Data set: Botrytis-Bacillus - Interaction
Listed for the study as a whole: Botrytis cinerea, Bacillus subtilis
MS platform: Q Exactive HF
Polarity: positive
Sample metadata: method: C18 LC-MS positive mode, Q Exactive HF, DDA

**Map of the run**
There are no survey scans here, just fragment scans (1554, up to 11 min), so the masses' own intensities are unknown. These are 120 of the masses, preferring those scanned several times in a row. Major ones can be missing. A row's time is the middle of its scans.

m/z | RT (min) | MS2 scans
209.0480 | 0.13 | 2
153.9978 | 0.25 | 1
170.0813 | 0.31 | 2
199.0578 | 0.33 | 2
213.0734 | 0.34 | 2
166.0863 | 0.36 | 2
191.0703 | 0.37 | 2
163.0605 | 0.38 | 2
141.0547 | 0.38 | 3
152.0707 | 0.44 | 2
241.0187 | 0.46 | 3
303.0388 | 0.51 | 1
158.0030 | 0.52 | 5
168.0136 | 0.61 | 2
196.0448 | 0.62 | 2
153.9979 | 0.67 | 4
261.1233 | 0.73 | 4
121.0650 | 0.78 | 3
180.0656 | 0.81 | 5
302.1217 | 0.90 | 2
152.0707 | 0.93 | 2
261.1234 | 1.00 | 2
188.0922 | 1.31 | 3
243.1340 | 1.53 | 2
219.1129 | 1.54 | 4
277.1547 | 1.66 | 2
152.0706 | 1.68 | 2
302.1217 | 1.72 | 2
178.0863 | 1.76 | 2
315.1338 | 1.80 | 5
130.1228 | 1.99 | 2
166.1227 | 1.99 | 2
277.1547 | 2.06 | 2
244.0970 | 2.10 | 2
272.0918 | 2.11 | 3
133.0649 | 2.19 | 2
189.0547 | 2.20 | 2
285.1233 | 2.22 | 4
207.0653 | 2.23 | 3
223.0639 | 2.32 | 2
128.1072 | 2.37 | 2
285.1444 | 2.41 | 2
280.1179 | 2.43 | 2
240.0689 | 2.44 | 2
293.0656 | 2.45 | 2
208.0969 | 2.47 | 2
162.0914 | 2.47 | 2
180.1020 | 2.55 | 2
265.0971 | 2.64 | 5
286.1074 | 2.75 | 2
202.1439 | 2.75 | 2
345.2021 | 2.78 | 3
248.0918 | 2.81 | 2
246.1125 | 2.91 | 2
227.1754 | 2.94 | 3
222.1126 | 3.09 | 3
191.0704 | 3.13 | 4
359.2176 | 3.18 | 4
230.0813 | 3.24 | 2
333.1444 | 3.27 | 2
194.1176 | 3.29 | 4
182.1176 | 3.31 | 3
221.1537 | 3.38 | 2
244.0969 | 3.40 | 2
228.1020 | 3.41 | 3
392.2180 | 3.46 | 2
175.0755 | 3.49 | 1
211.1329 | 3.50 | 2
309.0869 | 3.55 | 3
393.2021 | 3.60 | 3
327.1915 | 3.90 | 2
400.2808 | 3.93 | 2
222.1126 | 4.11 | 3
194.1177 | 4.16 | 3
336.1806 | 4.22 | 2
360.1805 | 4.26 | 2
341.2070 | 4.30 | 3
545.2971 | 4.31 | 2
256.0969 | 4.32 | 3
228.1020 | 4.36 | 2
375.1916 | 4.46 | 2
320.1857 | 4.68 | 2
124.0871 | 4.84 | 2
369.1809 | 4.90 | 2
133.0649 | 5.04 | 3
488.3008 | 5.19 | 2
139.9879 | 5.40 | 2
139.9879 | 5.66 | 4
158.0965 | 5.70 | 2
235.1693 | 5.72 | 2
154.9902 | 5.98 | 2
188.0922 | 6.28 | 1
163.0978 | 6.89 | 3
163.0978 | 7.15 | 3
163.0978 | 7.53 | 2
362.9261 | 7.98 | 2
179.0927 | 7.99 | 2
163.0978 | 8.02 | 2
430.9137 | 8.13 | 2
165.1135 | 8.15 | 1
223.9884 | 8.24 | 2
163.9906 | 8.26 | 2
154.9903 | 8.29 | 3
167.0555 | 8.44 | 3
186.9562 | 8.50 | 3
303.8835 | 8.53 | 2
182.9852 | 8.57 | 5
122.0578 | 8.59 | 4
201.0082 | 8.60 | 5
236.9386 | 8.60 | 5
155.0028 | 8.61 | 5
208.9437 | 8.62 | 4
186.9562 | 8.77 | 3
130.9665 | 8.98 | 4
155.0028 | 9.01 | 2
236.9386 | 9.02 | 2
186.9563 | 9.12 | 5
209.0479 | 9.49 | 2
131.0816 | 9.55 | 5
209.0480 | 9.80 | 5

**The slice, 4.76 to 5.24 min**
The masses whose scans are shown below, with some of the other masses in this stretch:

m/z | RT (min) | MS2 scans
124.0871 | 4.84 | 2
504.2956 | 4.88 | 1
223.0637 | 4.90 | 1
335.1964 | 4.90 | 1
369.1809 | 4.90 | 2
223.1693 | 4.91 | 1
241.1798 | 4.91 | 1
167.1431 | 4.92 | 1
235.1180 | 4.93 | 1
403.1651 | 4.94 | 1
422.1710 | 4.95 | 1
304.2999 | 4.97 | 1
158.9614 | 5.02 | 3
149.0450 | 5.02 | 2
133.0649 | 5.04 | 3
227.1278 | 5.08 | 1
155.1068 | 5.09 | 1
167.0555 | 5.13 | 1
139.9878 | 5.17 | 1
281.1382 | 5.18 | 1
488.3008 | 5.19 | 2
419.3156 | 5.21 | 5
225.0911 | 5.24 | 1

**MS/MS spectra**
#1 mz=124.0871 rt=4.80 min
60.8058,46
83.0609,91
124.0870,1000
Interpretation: The ion is C6H10N3+. A better scan would help confirm this. Confidence 0.96.
Fragment ions:
83.0609 C4H7N2+ (loss of C2H3N)
124.0870 precursor

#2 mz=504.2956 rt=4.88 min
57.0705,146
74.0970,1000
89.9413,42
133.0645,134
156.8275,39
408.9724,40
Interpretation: By mass alone: 74.0970 C4H12N+. No formula scored well. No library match.

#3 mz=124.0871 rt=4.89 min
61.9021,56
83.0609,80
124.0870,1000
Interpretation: The ion is C6H10N3+. A better scan would help confirm this. Confidence 0.96.
Fragment ions:
83.0609 C4H7N2+ (loss of C2H3N)
124.0870 precursor

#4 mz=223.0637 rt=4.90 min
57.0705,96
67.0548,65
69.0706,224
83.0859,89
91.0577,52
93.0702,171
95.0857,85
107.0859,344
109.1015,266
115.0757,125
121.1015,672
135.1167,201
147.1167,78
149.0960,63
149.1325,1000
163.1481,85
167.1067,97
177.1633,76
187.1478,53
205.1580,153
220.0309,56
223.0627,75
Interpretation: By mass alone: 115.0757 C6H11O2+, 107.0859 C8H11+, 95.0857 C7H11+, 93.0702 C7H9+, 83.0859 C6H11+, 67.0548 C5H7+. No formula scored well. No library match.

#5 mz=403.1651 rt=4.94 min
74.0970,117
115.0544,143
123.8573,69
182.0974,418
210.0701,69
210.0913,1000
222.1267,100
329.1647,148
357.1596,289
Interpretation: Ion C24H23N2O4+, likely [M+H]+ of C24H22N2O4; structure open. Confidence 0.85. Class: Carboxylic acids and derivatives.
Fragment ions:
74.0970 C4H12N+
115.0544 C9H7+
182.0974 C13H12N+
210.0913 C14H12NO+
329.1647 C22H21N2O+ (loss of C2H2O3)
357.1596 C23H21N2O2+ (loss of CH2O2)

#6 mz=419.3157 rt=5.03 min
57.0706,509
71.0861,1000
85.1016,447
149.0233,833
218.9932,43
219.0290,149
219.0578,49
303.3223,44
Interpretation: Ion C26H43O4+, likely [M+H]+ of C26H42O4; structure open. Confidence 0.97. Class: Benzene and substituted derivatives.
Fragment ions:
57.0706 C4H9+
71.0861 C5H11+
85.1016 C6H13+
149.0233 C8H5O3+

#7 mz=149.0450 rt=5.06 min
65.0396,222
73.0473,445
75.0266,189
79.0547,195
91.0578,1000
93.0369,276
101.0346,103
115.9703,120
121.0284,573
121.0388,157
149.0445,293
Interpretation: By mass alone: 101.0346 C3H5N2O2+, 79.0547 C6H7+. No formula scored well. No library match.

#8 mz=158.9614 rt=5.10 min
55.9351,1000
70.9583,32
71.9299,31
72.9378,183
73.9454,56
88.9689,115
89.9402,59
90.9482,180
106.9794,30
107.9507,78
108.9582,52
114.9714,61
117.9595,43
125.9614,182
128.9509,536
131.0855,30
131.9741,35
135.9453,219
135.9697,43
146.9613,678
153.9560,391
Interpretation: Likely salt cluster ion. Confidence 0.80.

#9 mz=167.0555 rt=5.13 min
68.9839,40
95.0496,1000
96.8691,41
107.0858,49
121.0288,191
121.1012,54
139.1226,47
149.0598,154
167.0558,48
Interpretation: No formula scored well. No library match.

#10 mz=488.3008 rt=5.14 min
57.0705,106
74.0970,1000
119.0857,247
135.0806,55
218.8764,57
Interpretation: Tentative formulas, best first: C28H42NO6+ 0.72. Assuming C28H42NO6+: assigned ions: 135.0806 C9H11O+, 119.0857 C9H11+, 74.0970 C4H12N+, 57.0705 C4H9+. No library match.

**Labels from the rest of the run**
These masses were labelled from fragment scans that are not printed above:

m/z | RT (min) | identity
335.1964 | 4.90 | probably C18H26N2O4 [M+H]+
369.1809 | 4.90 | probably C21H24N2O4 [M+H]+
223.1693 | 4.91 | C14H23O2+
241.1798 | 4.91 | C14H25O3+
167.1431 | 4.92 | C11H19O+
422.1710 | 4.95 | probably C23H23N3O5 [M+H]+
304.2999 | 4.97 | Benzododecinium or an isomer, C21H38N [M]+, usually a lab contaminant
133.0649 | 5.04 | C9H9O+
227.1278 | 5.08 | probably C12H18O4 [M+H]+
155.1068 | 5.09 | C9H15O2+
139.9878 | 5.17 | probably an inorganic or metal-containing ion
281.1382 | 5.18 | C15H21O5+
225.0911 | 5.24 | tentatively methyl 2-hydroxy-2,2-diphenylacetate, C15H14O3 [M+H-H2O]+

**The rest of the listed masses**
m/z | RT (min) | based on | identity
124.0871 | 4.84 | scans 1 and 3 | probably C6H10N3+
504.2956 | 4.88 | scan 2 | unknown
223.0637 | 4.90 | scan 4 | unknown
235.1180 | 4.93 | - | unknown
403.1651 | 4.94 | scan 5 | probably C24H22N2O4 [M+H]+
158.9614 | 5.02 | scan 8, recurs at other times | probably a salt cluster ion (perhaps background, or a peak's tail)
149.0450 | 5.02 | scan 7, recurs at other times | unknown (perhaps background, or a peak's tail)
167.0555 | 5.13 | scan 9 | unknown
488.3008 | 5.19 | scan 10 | unknown
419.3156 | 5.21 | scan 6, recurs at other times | probably C26H42O4 [M+H]+ (perhaps background, or a peak's tail)